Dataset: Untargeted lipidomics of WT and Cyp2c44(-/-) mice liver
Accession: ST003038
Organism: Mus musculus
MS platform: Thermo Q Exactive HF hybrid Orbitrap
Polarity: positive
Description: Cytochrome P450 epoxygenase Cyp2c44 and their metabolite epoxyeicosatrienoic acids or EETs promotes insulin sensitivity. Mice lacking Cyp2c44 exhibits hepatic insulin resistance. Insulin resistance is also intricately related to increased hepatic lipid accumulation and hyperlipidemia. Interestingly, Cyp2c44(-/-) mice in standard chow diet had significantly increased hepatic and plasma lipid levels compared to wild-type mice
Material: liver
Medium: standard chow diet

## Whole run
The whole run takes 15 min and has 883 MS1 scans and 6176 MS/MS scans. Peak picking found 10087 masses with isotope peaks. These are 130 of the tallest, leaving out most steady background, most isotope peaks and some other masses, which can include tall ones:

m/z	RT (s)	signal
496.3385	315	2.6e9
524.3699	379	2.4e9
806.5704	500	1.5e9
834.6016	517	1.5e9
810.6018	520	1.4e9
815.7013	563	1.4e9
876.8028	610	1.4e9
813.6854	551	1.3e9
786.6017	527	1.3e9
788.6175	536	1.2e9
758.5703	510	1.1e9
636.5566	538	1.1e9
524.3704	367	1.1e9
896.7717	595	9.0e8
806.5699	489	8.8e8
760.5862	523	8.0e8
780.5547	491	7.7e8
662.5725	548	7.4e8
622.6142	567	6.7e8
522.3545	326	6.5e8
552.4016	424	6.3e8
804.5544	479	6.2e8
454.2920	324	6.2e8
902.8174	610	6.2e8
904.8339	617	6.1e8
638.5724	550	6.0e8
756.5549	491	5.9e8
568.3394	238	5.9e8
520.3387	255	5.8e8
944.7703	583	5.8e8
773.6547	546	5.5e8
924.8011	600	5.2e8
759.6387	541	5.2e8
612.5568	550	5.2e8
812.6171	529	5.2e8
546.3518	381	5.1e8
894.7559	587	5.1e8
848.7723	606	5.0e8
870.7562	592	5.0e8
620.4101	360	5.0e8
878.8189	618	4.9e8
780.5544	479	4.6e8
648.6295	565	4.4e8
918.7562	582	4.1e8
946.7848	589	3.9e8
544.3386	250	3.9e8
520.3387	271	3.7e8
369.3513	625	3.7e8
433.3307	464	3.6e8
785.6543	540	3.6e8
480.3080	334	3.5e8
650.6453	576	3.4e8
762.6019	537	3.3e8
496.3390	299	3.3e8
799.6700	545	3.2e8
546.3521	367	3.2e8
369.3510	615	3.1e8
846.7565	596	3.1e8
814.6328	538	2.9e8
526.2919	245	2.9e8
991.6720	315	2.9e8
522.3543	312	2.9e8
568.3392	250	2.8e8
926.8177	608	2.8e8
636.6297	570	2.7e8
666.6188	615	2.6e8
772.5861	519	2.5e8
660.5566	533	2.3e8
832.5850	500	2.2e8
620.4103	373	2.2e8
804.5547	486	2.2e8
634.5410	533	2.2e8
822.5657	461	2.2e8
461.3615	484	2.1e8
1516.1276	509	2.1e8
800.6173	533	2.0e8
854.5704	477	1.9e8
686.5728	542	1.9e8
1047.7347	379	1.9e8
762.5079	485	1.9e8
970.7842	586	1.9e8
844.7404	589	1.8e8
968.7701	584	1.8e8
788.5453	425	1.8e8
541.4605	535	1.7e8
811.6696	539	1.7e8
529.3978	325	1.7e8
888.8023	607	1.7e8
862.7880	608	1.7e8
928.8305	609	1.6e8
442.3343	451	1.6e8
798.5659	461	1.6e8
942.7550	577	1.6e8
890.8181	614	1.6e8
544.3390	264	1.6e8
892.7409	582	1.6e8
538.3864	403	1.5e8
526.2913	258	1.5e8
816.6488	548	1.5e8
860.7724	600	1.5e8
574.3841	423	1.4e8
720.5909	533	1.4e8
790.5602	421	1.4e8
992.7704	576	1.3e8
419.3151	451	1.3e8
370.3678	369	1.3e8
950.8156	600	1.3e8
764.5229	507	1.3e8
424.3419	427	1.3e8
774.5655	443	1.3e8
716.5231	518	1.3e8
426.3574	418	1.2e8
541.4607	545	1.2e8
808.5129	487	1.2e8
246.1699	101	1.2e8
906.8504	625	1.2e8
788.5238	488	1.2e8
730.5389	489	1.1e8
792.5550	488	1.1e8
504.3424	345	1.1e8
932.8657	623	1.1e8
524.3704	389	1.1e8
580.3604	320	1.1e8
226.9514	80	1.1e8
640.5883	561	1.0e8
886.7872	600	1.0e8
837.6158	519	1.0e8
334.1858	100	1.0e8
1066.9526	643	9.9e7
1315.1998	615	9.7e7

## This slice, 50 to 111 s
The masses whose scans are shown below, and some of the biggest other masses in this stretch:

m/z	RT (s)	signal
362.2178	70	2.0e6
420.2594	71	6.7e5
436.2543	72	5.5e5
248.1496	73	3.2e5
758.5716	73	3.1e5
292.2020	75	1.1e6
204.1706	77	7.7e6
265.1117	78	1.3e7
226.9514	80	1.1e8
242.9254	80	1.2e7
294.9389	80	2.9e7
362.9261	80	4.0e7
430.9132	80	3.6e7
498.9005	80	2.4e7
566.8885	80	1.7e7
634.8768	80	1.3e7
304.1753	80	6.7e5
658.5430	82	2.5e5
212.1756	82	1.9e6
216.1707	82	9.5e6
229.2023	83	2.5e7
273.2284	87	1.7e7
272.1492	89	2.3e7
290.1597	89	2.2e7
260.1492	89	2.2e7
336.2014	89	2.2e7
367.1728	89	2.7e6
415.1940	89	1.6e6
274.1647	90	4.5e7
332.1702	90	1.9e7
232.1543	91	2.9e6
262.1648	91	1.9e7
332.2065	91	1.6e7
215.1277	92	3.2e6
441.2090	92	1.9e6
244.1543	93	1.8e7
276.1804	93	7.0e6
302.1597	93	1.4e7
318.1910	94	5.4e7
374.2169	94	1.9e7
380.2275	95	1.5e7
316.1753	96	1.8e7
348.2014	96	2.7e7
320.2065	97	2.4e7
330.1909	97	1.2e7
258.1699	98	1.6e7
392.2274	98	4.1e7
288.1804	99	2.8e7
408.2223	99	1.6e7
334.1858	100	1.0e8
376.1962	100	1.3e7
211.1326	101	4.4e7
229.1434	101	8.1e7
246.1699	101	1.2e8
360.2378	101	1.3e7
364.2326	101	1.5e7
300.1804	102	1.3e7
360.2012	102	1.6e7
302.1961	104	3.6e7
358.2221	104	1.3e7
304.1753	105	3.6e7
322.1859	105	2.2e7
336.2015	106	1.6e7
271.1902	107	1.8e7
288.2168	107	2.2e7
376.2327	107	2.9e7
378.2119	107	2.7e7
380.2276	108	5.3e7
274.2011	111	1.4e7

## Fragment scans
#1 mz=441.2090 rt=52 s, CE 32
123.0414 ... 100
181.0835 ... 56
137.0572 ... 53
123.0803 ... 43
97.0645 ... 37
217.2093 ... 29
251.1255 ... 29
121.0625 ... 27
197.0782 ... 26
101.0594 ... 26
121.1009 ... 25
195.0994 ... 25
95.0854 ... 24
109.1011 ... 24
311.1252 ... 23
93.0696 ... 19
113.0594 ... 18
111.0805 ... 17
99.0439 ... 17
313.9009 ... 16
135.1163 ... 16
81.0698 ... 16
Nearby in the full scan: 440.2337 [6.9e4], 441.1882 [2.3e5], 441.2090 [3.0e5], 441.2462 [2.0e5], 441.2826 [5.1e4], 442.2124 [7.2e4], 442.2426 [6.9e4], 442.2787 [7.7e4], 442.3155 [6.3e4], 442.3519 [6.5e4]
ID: Likely formula C20H34O9 ([M+Na]+, ion C20H34NaO9+). Another ion of the same compound would help confirm this. The spectrum may be mixed.
Peaks: 81.0698: C6H9+ | 93.0696: C7H9+ | 95.0854: C7H11+ | 97.0645: C6H9O+ | 99.0439: C5H7O2+ | 101.0594: C5H9O2+ | 109.1011: C8H13+ | 111.0805: C7H11O+ | 113.0594: C6H9O2+ | 121.0625: C6H10NaO+ | 123.0414: C5H8NaO2+ | 135.1163: C10H15+ | 137.0572: C6H10NaO2+ | 181.0835: C8H14NaO3+ | 195.0994: C9H16NaO3+ | 197.0782: C8H14NaO4+ | 251.1255: C12H20NaO4+

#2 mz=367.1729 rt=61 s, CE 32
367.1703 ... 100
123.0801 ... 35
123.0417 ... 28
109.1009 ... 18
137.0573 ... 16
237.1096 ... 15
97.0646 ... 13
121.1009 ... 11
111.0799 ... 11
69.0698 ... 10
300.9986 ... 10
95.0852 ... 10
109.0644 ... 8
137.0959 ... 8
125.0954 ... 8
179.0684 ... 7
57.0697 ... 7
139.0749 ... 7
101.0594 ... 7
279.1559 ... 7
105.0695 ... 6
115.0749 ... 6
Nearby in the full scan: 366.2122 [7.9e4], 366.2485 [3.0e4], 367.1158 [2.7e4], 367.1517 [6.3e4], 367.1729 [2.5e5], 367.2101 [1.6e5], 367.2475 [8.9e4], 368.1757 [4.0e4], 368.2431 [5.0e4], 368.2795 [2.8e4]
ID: Likely formula C17H28O7 ([M+Na]+, ion C17H28NaO7+). Another ion of the same compound would help confirm this. The spectrum may be mixed.
Peaks: 57.0697: C4H9+ | 69.0698: C5H9+ | 95.0852: C7H11+ | 97.0646: C6H9O+ | 101.0594: C5H9O2+ | 105.0695: C8H9+ | 109.0644: C7H9O+ | 109.1009: C8H13+ | 111.0799: C7H11O+ | 115.0749: C6H11O2+ | 123.0417: C5H8NaO2+ | 125.0954: C8H13O+ | 137.0573: C6H10NaO2+ | 137.0959: C9H13O+ | 139.0749: C8H11O2+ | 179.0684: C8H12NaO3+ | 237.1096: C11H18NaO4+ | 279.1559: C14H24NaO4+ (loss of C3H4O3) | 367.1703: precursor

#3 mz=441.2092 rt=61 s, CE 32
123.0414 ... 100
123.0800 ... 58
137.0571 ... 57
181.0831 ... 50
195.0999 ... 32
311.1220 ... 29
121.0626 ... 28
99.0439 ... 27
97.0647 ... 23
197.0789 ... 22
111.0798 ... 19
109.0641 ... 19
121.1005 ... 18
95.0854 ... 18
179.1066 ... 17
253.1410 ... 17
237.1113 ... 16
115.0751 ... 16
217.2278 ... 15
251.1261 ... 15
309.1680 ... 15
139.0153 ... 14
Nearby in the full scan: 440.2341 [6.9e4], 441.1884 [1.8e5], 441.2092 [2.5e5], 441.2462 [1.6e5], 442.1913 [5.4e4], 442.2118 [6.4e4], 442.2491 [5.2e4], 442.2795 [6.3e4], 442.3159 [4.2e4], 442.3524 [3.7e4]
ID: Likely formula C20H34O9 ([M+Na]+, ion C20H34NaO9+). This scan alone may not settle the call. The spectrum may be mixed.
Peaks: 95.0854: C7H11+ | 97.0647: C6H9O+ | 99.0439: C5H7O2+ | 109.0641: C7H9O+ | 111.0798: C7H11O+ | 115.0751: C6H11O2+ | 121.0626: C6H10NaO+ | 123.0414: C5H8NaO2+ | 137.0571: C6H10NaO2+ | 179.1066: C11H15O2+ | 181.0831: C8H14NaO3+ | 197.0789: C8H14NaO4+ | 237.1113: C13H17O4+ | 253.1410: C12H22NaO4+

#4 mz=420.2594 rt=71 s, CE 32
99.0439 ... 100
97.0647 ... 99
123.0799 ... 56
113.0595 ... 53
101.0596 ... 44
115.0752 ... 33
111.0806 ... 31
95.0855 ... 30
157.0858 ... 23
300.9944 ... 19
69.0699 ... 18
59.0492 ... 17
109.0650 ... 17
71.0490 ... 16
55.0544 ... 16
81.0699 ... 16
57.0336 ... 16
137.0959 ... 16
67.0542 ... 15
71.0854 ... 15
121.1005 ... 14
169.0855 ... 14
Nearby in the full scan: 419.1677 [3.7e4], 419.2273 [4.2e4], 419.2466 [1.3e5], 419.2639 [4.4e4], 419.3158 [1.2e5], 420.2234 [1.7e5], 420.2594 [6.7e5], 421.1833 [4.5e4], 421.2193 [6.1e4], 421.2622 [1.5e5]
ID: Likely formula C20H34O8 ([M+NH4]+, ion C20H38NO8+).
Peaks: 55.0544: C4H7+ | 57.0336: C3H5O+ | 59.0492: C3H7O+ | 67.0542: C5H7+ | 69.0699: C5H9+ | 71.0490: C4H7O+ | 71.0854: C5H11+ | 81.0699: C6H9+ | 95.0855: C7H11+ | 97.0647: C6H9O+ | 99.0439: C5H7O2+ | 101.0596: C5H9O2+ | 109.0650: C7H9O+ | 111.0806: C7H11O+ | 113.0595: C6H9O2+ | 115.0752: C6H11O2+ | 137.0959: C9H13O+ | 157.0858: C8H13O3+ | 169.0855: C9H13O3+

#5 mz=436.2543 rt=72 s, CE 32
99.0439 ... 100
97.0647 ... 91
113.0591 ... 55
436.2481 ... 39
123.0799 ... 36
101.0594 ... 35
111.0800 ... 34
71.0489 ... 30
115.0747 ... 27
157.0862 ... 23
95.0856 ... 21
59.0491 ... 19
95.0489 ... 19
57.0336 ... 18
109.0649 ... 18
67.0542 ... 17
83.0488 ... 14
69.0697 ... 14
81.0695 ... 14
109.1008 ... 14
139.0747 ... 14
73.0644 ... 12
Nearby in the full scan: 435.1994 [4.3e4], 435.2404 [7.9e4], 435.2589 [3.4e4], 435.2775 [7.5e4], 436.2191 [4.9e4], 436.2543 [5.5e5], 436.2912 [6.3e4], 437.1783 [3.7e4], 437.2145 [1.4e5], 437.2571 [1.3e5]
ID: Likely formula C20H34O9 ([M+NH4]+, ion C20H38NO9+).
Peaks: 57.0336: C3H5O+ | 59.0491: C3H7O+ | 67.0542: C5H7+ | 69.0697: C5H9+ | 71.0489: C4H7O+ | 73.0644: C4H9O+ | 81.0695: C6H9+ | 83.0488: C5H7O+ | 95.0489: C6H7O+ | 95.0856: C7H11+ | 97.0647: C6H9O+ | 99.0439: C5H7O2+ | 101.0594: C5H9O2+ | 109.0649: C7H9O+ | 109.1008: C8H13+ | 111.0800: C7H11O+ | 113.0591: C6H9O2+ | 115.0747: C6H11O2+ | 139.0747: C8H11O2+ | 157.0862: C8H13O3+

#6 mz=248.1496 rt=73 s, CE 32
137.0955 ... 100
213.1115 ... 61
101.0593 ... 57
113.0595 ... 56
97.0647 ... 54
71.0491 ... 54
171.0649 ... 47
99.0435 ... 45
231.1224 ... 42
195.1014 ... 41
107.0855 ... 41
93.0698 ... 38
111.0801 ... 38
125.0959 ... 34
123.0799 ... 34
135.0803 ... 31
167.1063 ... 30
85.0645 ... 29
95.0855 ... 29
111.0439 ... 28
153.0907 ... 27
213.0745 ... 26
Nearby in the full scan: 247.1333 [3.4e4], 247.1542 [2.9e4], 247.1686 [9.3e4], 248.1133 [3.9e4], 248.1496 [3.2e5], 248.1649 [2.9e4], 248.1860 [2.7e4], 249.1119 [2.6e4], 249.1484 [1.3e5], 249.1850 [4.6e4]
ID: Likely formula C11H18O5 ([M+NH4]+, ion C11H22NO5+).
Peaks: 71.0491: C4H7O+ | 85.0645: C5H9O+ | 93.0698: C7H9+ | 95.0855: C7H11+ | 97.0647: C6H9O+ | 99.0435: C5H7O2+ | 101.0593: C5H9O2+ | 107.0855: C8H11+ | 111.0439: C6H7O2+ | 111.0801: C7H11O+ | 113.0595: C6H9O2+ | 125.0959: C8H13O+ | 135.0803: C9H11O+ | 137.0955: C9H13O+ | 153.0907: C9H13O2+ | 167.1063: C10H15O2+ | 171.0649: C8H11O4+ | 195.1014: C11H15O3+ (loss of 2 H2O + NH3) | 213.1115: C11H17O4+ (loss of H2O + NH3) | 231.1224: C11H19O5+ (loss of NH3)

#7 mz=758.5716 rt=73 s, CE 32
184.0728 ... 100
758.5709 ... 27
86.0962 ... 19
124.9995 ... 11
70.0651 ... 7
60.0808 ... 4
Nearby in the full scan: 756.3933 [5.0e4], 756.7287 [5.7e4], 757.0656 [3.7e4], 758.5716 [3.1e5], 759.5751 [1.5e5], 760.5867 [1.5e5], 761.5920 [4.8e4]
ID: phosphatidylcholine; PC 34:2; C42H80NO8P; [M+H]+. Only the total of carbons and double bonds is known.
Peaks: 70.0651: C4H8N+ | 86.0962: C5H12N+ | 124.9995: C2H6O4P+ | 184.0728: C5H15NO4P+ | 758.5709: precursor

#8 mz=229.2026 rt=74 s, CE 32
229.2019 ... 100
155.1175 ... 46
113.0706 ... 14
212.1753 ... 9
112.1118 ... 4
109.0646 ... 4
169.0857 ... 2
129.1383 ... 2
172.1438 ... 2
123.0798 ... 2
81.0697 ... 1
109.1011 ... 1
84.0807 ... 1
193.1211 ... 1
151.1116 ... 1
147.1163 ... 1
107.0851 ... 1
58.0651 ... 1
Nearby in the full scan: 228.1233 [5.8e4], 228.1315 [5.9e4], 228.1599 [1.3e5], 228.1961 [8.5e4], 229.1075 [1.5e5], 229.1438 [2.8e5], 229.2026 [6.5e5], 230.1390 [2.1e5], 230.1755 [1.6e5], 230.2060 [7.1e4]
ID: Likely formula C11H24N4O ([M+H]+, ion C11H25N4O+).
Candidates for C11H24N4O [M+H]+, with the chance of each: NCCCNCCCCN1CCCNC1=O (in silico): 0.15 | N-(3-aminopropyl)-N'-(3-isocyanatopropyl)butane-1,4-diamine, NCCCNCCCCNCCCN=C=O: 0.03 | other: 0.82
Peaks: 109.0646: C7H9O+ | 112.1118: C7H14N+ | 113.0706: C5H9N2O+ | 155.1175: C8H15N2O+ (loss of C3H10N2) | 212.1753: C11H22N3O+ (loss of NH3) | 229.2019: precursor

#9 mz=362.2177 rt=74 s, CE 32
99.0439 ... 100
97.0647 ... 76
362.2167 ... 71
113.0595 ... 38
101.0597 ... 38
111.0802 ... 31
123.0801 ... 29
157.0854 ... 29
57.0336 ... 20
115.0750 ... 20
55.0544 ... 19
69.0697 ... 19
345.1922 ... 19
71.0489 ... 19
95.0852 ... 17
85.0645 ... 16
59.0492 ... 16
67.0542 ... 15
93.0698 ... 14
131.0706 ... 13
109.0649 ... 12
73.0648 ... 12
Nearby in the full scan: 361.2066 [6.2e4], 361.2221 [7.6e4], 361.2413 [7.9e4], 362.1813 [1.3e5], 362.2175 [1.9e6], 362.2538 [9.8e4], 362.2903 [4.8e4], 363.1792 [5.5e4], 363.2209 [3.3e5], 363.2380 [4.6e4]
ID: Likely formula C17H28O7 ([M+NH4]+, ion C17H32NO7+).
Peaks: 55.0544: C4H7+ | 57.0336: C3H5O+ | 59.0492: C3H7O+ | 67.0542: C5H7+ | 69.0697: C5H9+ | 71.0489: C4H7O+ | 73.0648: C4H9O+ | 85.0645: C5H9O+ | 93.0698: C7H9+ | 95.0852: C7H11+ | 97.0647: C6H9O+ | 99.0439: C5H7O2+ | 101.0597: C5H9O2+ | 109.0649: C7H9O+ | 111.0802: C7H11O+ | 113.0595: C6H9O2+ | 115.0750: C6H11O2+ | 131.0706: C6H11O3+ | 157.0854: C8H13O3+ | 345.1922: C17H29O7+ (loss of NH3) | 362.2167: precursor

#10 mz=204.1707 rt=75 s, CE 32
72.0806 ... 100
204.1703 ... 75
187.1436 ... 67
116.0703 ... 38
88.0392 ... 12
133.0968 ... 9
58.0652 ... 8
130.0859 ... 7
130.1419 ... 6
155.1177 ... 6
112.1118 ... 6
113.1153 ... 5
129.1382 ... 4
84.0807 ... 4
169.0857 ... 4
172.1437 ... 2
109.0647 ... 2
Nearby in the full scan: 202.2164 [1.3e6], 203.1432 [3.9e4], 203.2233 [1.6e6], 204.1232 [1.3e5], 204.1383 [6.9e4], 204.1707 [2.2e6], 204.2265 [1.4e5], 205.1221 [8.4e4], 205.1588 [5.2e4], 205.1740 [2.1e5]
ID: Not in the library, but it fragments like 3-hydroxypropionyl spermidine (NCCCNCCCCNC(=O)CCO) offset by -14.0157 = -CH2. (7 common, 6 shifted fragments) Ion C9H22N3O2+, neutral C9H21N3O2. Likely change: one CH2 fewer (demethylated form or lower homolog). Treat the relationship as a lead only.
Peaks: 58.0652: C3H8N+ | 72.0806: C4H10N+ | 84.0807: C5H10N+ | 88.0392: C3H6NO2+ | 112.1118: C7H14N+ (loss of C2H8N2O2) | 116.0703: C5H10NO2+ (loss of C4H12N2) | 129.1382: C7H17N2+ (loss of C2H5NO2) | 130.0859: C6H12NO2+ (loss of C3H10N2) | 133.0968: C5H13N2O2+ (loss of C4H9N) | 155.1177: C8H15N2O+ | 172.1437: C8H18N3O+ (loss of CH4O) | 187.1436: C9H19N2O2+ (loss of NH3) | 204.1703: precursor

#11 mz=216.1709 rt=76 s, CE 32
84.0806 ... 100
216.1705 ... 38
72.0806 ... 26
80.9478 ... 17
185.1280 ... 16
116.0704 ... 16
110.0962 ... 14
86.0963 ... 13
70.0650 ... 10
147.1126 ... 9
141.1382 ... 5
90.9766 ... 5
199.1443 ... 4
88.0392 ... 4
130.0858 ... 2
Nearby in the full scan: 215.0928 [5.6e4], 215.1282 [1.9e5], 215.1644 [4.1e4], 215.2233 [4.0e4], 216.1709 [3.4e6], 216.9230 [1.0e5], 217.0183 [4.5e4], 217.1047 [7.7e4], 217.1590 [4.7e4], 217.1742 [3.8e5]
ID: Likely formula C10H21N3O2 ([M+H]+, ion C10H22N3O2+).
Peaks: 70.0650: C4H8N+ | 72.0806: C4H10N+ | 84.0806: C5H10N+ | 86.0963: C5H12N+ | 110.0962: C7H12N+ | 116.0704: C5H10NO2+ | 141.1382: C8H17N2+ (loss of C2H5NO2) | 147.1126: C6H15N2O2+ (loss of C4H7N) | 185.1280: C9H17N2O2+ (loss of CH5N) | 199.1443: C10H19N2O2+ (loss of NH3) | 216.1705: precursor

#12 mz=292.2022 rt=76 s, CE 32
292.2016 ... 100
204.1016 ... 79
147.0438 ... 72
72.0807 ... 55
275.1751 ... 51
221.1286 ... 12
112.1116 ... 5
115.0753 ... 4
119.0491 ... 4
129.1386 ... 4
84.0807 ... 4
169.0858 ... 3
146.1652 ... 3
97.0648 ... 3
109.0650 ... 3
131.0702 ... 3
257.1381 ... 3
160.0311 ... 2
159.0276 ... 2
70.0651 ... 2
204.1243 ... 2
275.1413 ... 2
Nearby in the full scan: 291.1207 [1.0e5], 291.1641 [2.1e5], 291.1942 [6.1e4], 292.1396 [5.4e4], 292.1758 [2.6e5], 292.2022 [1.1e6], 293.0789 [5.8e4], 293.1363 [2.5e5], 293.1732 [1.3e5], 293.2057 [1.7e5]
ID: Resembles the [M+H]+ spectrum of a known compound (NCCCCNCCCNC(=O)C=Cc1ccccc1, m/z 276.2070); the precursor differs by +O. (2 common, 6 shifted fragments) Formula C16H25N3O2, [M+H]+. Treat the relationship as a lead only.
Peaks: 72.0807: C4H10N+ | 112.1116: C7H14N+ | 119.0491: C8H7O+ | 147.0438: C9H7O2+ | 204.1016: C12H14NO2+ (loss of C4H12N2) | 221.1286: C12H17N2O2+ (loss of C4H9N) | 275.1751: C16H23N2O2+ (loss of NH3) | 292.2016: precursor

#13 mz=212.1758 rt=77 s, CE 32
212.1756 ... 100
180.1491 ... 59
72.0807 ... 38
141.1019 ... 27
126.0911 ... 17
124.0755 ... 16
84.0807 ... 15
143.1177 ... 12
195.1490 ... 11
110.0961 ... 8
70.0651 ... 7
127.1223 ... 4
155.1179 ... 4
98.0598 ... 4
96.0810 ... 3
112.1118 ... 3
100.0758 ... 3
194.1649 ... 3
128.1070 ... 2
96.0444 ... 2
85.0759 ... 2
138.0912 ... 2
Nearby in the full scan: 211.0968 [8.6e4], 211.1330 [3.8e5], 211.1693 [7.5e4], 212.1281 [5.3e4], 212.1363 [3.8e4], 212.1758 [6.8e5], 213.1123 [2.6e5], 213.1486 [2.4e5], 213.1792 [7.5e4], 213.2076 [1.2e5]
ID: Appears at about the same time as scan 8, and the two masses fit one molecule, C11H24N4O, as [M+H]+ there and [M+H-NH3]+ here. The ion is then C11H22N3O+.
Peaks: 70.0651: C4H8N+ | 72.0807: C4H10N+ | 84.0807: C5H10N+ | 96.0810: C6H10N+ | 98.0598: C5H8NO+ | 100.0758: C5H10NO+ | 110.0961: C7H12N+ | 112.1118: C7H14N+ | 124.0755: C7H10NO+ (loss of C4H12N2) | 126.0911: C7H12NO+ (loss of C4H10N2) | 127.1223: C7H15N2+ (loss of C4H7NO) | 141.1019: C7H13N2O+ (loss of C4H9N) | 143.1177: C7H15N2O+ (loss of C4H7N) | 155.1179: C8H15N2O+ (loss of C3H7N) | 180.1491: C10H18N3+ (loss of CH4O) | 194.1649: C11H20N3+ (loss of H2O) | 195.1490: C11H19N2O+ (loss of NH3) | 212.1756: precursor

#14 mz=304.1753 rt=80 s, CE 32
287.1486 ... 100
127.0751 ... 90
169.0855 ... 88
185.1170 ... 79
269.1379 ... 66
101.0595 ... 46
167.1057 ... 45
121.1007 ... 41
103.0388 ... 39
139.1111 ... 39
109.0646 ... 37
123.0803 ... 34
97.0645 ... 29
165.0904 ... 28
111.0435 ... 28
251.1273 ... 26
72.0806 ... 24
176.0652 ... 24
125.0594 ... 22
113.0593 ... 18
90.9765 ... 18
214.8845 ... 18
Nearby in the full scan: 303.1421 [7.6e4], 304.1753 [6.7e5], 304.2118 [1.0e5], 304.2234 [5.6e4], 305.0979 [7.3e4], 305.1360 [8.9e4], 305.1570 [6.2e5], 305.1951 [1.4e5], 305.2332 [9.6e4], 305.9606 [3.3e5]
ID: Composition C14H26NO6+; not identified further.
Peaks: 97.0645: C6H9O+ | 101.0595: C5H9O2+ | 103.0388: C4H7O3+ | 109.0646: C7H9O+ | 111.0435: C6H7O2+ | 113.0593: C6H9O2+ | 125.0594: C7H9O2+ | 127.0751: C7H11O2+ | 139.1111: C9H15O+ | 165.0904: C10H13O2+ | 167.1057: C10H15O2+ | 169.0855: C9H13O3+ | 185.1170: C10H17O3+ | 251.1273: C14H19O4+ (loss of 2 H2O + NH3) | 269.1379: C14H21O5+ (loss of H2O + NH3) | 287.1486: C14H23O6+ (loss of NH3)

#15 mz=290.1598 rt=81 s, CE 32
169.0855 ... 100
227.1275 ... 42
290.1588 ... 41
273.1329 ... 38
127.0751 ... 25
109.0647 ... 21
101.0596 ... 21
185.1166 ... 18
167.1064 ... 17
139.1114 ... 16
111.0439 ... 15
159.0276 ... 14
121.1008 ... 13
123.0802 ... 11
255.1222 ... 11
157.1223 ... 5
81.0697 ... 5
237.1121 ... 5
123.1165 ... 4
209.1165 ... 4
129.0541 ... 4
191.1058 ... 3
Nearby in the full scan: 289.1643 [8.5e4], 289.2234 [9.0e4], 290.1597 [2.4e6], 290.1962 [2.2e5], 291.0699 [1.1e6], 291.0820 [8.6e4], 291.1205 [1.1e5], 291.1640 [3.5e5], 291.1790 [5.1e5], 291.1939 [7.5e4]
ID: Composition C13H24NO6+; not identified further.
Peaks: 81.0697: C6H9+ | 101.0596: C5H9O2+ | 109.0647: C7H9O+ | 111.0439: C6H7O2+ | 127.0751: C7H11O2+ | 139.1114: C9H15O+ | 157.1223: C9H17O2+ | 159.0276: C6H7O5+ | 167.1064: C10H15O2+ | 169.0855: C9H13O3+ | 185.1166: C10H17O3+ | 209.1165: C12H17O3+ | 227.1275: C12H19O4+ (loss of CH5NO2) | 237.1121: C13H17O4+ (loss of 2 H2O + NH3) | 255.1222: C13H19O5+ (loss of H2O + NH3) | 273.1329: C13H21O6+ (loss of NH3) | 290.1588: precursor

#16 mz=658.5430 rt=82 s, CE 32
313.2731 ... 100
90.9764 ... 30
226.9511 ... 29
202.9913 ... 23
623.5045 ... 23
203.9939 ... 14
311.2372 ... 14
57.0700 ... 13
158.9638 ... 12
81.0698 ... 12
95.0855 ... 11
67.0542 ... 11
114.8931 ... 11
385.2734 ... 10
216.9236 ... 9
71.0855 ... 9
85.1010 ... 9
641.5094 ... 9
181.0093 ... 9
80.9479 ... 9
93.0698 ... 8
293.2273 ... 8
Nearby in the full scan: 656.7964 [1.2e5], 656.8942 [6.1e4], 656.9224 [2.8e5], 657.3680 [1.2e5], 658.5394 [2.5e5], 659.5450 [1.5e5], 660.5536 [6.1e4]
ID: Lipid: DG 16:0_22:6 (C41H68O5, [M+NH4]+).
Peaks: 57.0700: C4H9+ | 67.0542: C5H7+ | 71.0855: C5H11+ | 81.0698: C6H9+ | 85.1010: C6H13+ | 93.0698: C7H9+ | 95.0855: C7H11+ | 293.2273: C22H29+ | 311.2372: C22H31O+ | 313.2731: C19H37O3+ | 385.2734: C25H37O3+ | 623.5045: C41H67O4+ (loss of H2O + NH3) | 641.5094: C41H69O5+ (loss of NH3)

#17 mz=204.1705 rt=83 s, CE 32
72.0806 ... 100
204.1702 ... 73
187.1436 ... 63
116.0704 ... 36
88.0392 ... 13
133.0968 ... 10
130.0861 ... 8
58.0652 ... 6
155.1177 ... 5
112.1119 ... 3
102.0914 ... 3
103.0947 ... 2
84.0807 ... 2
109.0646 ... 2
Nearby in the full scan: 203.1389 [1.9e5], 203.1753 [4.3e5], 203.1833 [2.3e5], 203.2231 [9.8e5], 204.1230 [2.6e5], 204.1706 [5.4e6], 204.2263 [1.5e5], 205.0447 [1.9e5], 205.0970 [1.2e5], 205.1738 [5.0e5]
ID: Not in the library, but it fragments like 3-hydroxypropionyl spermidine (NCCCNCCCCNC(=O)CCO) offset by -14.0157 = -CH2. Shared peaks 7, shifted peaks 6. Likely C9H21N3O2, observed as [M+H]+. Probably one CH2 fewer (demethylated form or lower homolog); the site is not known.
Peaks: 58.0652: C3H8N+ | 72.0806: C4H10N+ | 84.0807: C5H10N+ | 88.0392: C3H6NO2+ | 112.1119: C7H14N+ (loss of C2H8N2O2) | 116.0704: C5H10NO2+ (loss of C4H12N2) | 130.0861: C6H12NO2+ (loss of C3H10N2) | 133.0968: C5H13N2O2+ (loss of C4H9N) | 155.1177: C8H15N2O+ | 187.1436: C9H19N2O2+ (loss of NH3) | 204.1702: precursor

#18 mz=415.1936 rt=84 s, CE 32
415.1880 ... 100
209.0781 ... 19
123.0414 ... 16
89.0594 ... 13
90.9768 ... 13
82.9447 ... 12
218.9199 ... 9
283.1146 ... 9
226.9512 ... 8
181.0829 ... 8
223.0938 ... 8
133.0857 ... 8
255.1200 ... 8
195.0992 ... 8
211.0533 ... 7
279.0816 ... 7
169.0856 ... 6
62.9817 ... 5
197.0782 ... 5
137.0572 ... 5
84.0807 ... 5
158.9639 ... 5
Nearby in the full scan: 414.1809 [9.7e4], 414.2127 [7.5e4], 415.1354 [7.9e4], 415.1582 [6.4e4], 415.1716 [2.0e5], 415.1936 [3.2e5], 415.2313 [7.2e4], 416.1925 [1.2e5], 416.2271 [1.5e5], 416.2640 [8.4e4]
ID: Low-mass fragments fit 89.0594 C4H9O2+, 84.0807 C5H10N+. No formula scored well. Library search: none. The spectrum may be mixed.

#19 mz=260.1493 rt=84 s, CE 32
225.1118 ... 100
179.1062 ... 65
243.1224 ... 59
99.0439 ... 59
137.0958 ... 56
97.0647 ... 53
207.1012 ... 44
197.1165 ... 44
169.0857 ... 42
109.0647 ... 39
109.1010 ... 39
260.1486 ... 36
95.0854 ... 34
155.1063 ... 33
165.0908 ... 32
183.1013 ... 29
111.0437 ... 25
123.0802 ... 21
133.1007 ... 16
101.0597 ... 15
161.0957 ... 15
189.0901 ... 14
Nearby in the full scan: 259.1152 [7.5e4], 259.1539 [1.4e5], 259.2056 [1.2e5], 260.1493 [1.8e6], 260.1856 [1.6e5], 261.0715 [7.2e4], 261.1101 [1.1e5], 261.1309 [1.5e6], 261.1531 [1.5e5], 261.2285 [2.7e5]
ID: Composition C12H22NO5+; not identified further.
Peaks: 95.0854: C7H11+ | 97.0647: C6H9O+ | 99.0439: C5H7O2+ | 101.0597: C5H9O2+ | 109.0647: C7H9O+ | 109.1010: C8H13+ | 111.0437: C6H7O2+ | 133.1007: C10H13+ | 137.0958: C9H13O+ | 155.1063: C9H15O2+ | 161.0957: C11H13O+ | 165.0908: C10H13O2+ | 169.0857: C9H13O3+ (loss of C3H9NO2) | 179.1062: C11H15O2+ | 183.1013: C10H15O3+ (loss of C2H7NO2) | 189.0901: C12H13O2+ | 197.1165: C11H17O3+ (loss of CH5NO2) | 207.1012: C12H15O3+ (loss of 2 H2O + NH3) | 225.1118: C12H17O4+ (loss of H2O + NH3) | 243.1224: C12H19O5+ (loss of NH3) | 260.1486: precursor

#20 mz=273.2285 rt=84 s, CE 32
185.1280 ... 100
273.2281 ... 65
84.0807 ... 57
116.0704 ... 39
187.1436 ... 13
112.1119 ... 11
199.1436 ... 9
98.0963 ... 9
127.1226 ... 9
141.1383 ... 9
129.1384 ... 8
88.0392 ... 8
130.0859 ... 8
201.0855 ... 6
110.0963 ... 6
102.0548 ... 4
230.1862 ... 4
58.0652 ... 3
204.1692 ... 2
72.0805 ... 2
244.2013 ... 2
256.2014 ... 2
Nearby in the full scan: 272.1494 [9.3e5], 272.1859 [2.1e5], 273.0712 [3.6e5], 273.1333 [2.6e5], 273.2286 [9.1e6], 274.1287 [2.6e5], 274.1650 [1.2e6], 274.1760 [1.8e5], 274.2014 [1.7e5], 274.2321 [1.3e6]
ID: Likely formula C13H28N4O2 ([M+H]+, ion C13H29N4O2+).
Peaks: 84.0807: C5H10N+ | 88.0392: C3H6NO2+ | 98.0963: C6H12N+ | 110.0963: C7H12N+ | 112.1119: C7H14N+ | 116.0704: C5H10NO2+ | 127.1226: C7H15N2+ | 129.1384: C7H17N2+ | 130.0859: C6H12NO2+ | 141.1383: C8H17N2+ | 185.1280: C9H17N2O2+ (loss of C4H12N2) | 187.1436: C9H19N2O2+ (loss of C4H10N2) | 199.1436: C10H19N2O2+ (loss of C3H10N2) | 273.2281: precursor

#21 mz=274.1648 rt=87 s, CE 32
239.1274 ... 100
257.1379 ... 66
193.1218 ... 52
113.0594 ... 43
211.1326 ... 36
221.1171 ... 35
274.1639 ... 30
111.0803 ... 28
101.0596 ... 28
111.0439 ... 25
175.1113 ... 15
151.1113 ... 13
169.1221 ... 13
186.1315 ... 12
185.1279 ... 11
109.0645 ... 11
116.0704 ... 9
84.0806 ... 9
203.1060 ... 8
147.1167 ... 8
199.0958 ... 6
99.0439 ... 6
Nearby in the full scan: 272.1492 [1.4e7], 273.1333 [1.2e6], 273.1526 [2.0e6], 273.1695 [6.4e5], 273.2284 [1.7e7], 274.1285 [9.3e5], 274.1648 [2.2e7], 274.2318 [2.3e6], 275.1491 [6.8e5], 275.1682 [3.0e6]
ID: Composition C13H24NO5+; not identified further.
Peaks: 99.0439: C5H7O2+ | 101.0596: C5H9O2+ | 109.0645: C7H9O+ | 111.0439: C6H7O2+ | 111.0803: C7H11O+ | 113.0594: C6H9O2+ | 147.1167: C11H15+ | 151.1113: C10H15O+ | 169.1221: C10H17O2+ | 175.1113: C12H15O+ | 193.1218: C12H17O2+ | 199.0958: C10H15O4+ (loss of C3H9NO) | 203.1060: C13H15O2+ | 211.1326: C12H19O3+ (loss of CH5NO2) | 221.1171: C13H17O3+ (loss of 2 H2O + NH3) | 239.1274: C13H19O4+ (loss of H2O + NH3) | 257.1379: C13H21O5+ (loss of NH3) | 274.1639: precursor

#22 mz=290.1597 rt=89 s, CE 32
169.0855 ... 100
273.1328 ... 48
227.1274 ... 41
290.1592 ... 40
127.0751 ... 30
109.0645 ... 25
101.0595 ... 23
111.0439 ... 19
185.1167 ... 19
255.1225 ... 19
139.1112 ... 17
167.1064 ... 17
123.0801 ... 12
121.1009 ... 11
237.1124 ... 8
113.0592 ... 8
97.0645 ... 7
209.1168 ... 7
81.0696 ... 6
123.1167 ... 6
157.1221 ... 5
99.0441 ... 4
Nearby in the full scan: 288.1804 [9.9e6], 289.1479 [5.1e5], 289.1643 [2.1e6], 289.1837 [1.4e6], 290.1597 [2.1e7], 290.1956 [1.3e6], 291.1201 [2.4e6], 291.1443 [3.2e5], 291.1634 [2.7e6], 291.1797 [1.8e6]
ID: Composition C13H24NO6+; not identified further.
Peaks: 81.0696: C6H9+ | 97.0645: C6H9O+ | 99.0441: C5H7O2+ | 101.0595: C5H9O2+ | 109.0645: C7H9O+ | 111.0439: C6H7O2+ | 113.0592: C6H9O2+ | 127.0751: C7H11O2+ | 139.1112: C9H15O+ | 157.1221: C9H17O2+ | 167.1064: C10H15O2+ | 169.0855: C9H13O3+ | 185.1167: C10H17O3+ | 209.1168: C12H17O3+ | 227.1274: C12H19O4+ (loss of CH5NO2) | 237.1124: C13H17O4+ (loss of 2 H2O + NH3) | 255.1225: C13H19O5+ (loss of H2O + NH3) | 273.1328: C13H21O6+ (loss of NH3) | 290.1592: precursor

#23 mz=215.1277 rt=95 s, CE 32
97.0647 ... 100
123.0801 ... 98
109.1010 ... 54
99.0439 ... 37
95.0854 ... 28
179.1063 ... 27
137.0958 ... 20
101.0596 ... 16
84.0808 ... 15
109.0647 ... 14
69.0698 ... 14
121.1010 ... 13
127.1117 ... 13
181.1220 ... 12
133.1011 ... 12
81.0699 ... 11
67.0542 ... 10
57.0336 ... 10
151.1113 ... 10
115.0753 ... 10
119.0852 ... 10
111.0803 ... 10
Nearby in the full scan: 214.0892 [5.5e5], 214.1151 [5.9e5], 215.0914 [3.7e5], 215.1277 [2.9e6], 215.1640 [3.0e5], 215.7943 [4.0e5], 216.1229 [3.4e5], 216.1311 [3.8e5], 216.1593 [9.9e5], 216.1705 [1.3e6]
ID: Formula only (level 4): C11H18O4, [M+H]+.
Peaks: 57.0336: C3H5O+ | 67.0542: C5H7+ | 69.0698: C5H9+ | 81.0699: C6H9+ | 95.0854: C7H11+ | 97.0647: C6H9O+ | 99.0439: C5H7O2+ | 101.0596: C5H9O2+ | 109.0647: C7H9O+ | 109.1010: C8H13+ | 111.0803: C7H11O+ | 115.0753: C6H11O2+ | 119.0852: C9H11+ | 127.1117: C8H15O+ (loss of C3H4O3) | 133.1011: C10H13+ | 137.0958: C9H13O+ (loss of C2H6O3) | 151.1113: C10H15O+ (loss of CH2O2 + H2O) | 179.1063: C11H15O2+ (loss of 2 H2O)

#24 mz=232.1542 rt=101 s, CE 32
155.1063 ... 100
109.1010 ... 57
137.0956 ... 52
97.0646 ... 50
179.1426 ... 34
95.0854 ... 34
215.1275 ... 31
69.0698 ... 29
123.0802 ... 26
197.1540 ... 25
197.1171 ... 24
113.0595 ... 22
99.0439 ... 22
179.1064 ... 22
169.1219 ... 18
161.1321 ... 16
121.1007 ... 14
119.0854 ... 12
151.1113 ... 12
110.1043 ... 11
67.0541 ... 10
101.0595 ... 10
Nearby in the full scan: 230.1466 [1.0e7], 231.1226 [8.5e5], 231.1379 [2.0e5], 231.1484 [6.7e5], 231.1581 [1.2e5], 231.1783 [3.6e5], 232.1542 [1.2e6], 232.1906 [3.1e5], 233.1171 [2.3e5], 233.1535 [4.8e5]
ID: Elutes with scan 23, and together they fit one molecule, C11H18O4, as [M+H]+ there and [M+NH4]+ here. So this ion is probably C11H22NO4+.
Peaks: 67.0541: C5H7+ | 69.0698: C5H9+ | 95.0854: C7H11+ | 97.0646: C6H9O+ | 99.0439: C5H7O2+ | 101.0595: C5H9O2+ | 109.1010: C8H13+ | 113.0595: C6H9O2+ | 119.0854: C9H11+ | 137.0956: C9H13O+ | 151.1113: C10H15O+ | 155.1063: C9H15O2+ (loss of C2H7NO2) | 169.1219: C10H17O2+ (loss of CH5NO2) | 179.1064: C11H15O2+ (loss of 2 H2O + NH3) | 197.1171: C11H17O3+ (loss of H2O + NH3) | 215.1275: C11H19O4+ (loss of NH3)

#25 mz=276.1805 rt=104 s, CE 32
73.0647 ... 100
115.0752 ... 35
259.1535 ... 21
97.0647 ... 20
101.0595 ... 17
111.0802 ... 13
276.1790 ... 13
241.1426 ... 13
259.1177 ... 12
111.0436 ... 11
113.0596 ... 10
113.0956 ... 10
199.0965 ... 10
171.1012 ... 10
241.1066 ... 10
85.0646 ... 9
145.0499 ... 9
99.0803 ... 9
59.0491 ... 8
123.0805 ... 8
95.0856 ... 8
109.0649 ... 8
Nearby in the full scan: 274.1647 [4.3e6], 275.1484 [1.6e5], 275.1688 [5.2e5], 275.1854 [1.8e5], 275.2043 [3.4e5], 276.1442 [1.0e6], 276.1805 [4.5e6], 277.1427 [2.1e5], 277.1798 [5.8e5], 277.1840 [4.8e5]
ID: Composition C13H26NO5+; not identified further.
Peaks: 59.0491: C3H7O+ | 73.0647: C4H9O+ | 85.0646: C5H9O+ | 95.0856: C7H11+ | 97.0647: C6H9O+ | 99.0803: C6H11O+ | 101.0595: C5H9O2+ | 109.0649: C7H9O+ | 111.0436: C6H7O2+ | 111.0802: C7H11O+ | 113.0596: C6H9O2+ | 113.0956: C7H13O+ | 115.0752: C6H11O2+ | 145.0499: C6H9O4+ | 171.1012: C9H15O3+ | 199.0965: C10H15O4+ | 241.1426: C13H21O4+ (loss of H2O + NH3) | 259.1535: C13H23O5+ (loss of NH3) | 276.1790: precursor

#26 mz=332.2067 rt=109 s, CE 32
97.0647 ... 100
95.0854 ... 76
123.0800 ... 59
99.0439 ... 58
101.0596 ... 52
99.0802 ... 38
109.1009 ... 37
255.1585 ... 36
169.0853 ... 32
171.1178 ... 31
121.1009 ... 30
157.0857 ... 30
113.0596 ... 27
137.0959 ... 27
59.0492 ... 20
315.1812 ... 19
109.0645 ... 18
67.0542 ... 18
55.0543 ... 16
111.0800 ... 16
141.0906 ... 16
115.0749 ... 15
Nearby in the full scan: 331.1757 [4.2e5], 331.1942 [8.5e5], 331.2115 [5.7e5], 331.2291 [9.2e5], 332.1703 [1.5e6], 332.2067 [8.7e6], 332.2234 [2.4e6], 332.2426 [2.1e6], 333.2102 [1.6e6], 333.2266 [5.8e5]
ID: Composition C16H30NO6+; not identified further.
Peaks: 55.0543: C4H7+ | 59.0492: C3H7O+ | 67.0542: C5H7+ | 95.0854: C7H11+ | 97.0647: C6H9O+ | 99.0439: C5H7O2+ | 99.0802: C6H11O+ | 101.0596: C5H9O2+ | 109.0645: C7H9O+ | 109.1009: C8H13+ | 111.0800: C7H11O+ | 113.0596: C6H9O2+ | 115.0749: C6H11O2+ | 137.0959: C9H13O+ | 141.0906: C8H13O2+ | 157.0857: C8H13O3+ | 169.0853: C9H13O3+ | 255.1585: C14H23O4+ (loss of C2H7NO2) | 315.1812: C16H27O6+ (loss of NH3)

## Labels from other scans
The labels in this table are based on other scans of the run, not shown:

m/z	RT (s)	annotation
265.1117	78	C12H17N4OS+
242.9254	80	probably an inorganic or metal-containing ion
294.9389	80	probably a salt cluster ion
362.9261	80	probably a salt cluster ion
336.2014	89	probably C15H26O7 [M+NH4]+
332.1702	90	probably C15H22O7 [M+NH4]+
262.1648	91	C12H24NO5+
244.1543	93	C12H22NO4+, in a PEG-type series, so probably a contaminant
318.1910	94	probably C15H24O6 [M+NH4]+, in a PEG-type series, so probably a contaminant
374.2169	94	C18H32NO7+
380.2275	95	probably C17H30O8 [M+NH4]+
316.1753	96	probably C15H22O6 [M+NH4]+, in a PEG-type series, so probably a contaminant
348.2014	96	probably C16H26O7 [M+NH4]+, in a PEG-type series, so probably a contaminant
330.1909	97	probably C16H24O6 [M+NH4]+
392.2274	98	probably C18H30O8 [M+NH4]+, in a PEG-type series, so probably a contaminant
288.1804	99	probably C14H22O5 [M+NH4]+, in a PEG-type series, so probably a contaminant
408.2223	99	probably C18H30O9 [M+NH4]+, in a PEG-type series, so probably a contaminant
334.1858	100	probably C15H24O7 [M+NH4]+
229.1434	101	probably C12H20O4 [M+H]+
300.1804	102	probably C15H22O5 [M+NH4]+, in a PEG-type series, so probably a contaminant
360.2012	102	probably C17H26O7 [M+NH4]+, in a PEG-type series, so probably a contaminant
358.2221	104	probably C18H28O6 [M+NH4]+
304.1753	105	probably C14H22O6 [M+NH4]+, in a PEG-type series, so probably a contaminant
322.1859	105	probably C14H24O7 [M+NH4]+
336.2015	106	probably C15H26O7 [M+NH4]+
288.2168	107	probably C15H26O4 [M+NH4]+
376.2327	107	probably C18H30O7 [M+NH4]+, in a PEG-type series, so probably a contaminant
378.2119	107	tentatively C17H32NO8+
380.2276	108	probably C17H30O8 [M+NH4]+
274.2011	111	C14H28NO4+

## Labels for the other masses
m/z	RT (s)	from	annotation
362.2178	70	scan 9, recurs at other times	probably C17H28O7 [M+NH4]+ (perhaps background, or a peak's tail)
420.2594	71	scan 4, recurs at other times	probably C20H34O8 [M+NH4]+ (perhaps background, or a peak's tail)
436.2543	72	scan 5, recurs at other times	probably C20H34O9 [M+NH4]+ (perhaps background, or a peak's tail)
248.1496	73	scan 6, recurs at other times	probably C11H18O5 [M+NH4]+ (perhaps background, or a peak's tail)
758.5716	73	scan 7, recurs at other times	PC 34:2, C42H80NO8P [M+H]+ (perhaps background, or a peak's tail)
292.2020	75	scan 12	probably C16H25N3O2 [M+H]+
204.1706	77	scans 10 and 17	probably C9H21N3O2 [M+H]+
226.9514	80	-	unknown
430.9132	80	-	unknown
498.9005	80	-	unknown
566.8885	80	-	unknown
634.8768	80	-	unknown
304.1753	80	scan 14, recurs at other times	C14H26NO6+ (perhaps background, or a peak's tail)
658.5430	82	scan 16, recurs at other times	DG 16:0_22:6, C41H68O5 [M+NH4]+ (perhaps background, or a peak's tail)
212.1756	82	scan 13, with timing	probably [M+H-NH3]+ of the molecule that gives 229.2023 (C11H24N4O)
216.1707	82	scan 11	probably C10H21N3O2 [M+H]+
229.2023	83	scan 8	probably C11H24N4O [M+H]+
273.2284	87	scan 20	probably C13H28N4O2 [M+H]+
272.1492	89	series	likely an ethoxylated polymer, in a series with steps of C2H4O
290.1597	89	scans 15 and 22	C13H24NO6+
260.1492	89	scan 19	C12H22NO5+, in a PEG-type series, so probably a contaminant
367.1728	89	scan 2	probably C17H28O7 [M+Na]+ (the spectrum may be mixed)
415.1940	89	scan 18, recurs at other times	unknown (perhaps background, or a peak's tail)
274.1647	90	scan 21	C13H24NO5+, in a PEG-type series, so probably a contaminant
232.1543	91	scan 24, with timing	probably [M+NH4]+ of the molecule that gives 215.1277 (C11H18O4)
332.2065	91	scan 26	C16H30NO6+, in a PEG-type series, so probably a contaminant
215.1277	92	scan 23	probably C11H18O4 [M+H]+
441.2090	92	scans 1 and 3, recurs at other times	probably C20H34O9 [M+Na]+ (the spectrum may be mixed) (perhaps background, or a peak's tail)
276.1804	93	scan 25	C13H26NO5+
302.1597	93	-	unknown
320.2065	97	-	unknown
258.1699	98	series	likely an ethoxylated polymer, in a series with steps of C2H4O
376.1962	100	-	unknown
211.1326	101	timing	probably [M+H-H2O]+ of the molecule that gives 229.1434 (C12H20O4)
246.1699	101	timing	probably [M+NH4]+ of the molecule that gives 229.1434 (C12H20O4)
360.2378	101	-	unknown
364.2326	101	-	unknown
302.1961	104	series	likely an ethoxylated polymer, in a series with steps of C2H4O
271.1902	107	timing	probably [M+H]+ of the molecule that gives 288.2168 (C15H26O4)

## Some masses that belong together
- At 83 s, 2 masses probably come from one molecule, C11H24N4O: 229.2023 [M+H]+ and 212.1756 [M+H-NH3]+.
- At 92 s, 2 masses probably come from one molecule, C11H18O4: 215.1277 [M+H]+ and 232.1543 [M+NH4]+.
- At 101 s, 3 masses probably come from one molecule, C12H20O4: 229.1434 [M+H]+, 246.1699 [M+NH4]+ and 211.1326 [M+H-H2O]+.
- At 107 s, 2 masses probably come from one molecule, C15H26O4: 288.2168 [M+NH4]+ and 271.1902 [M+H]+.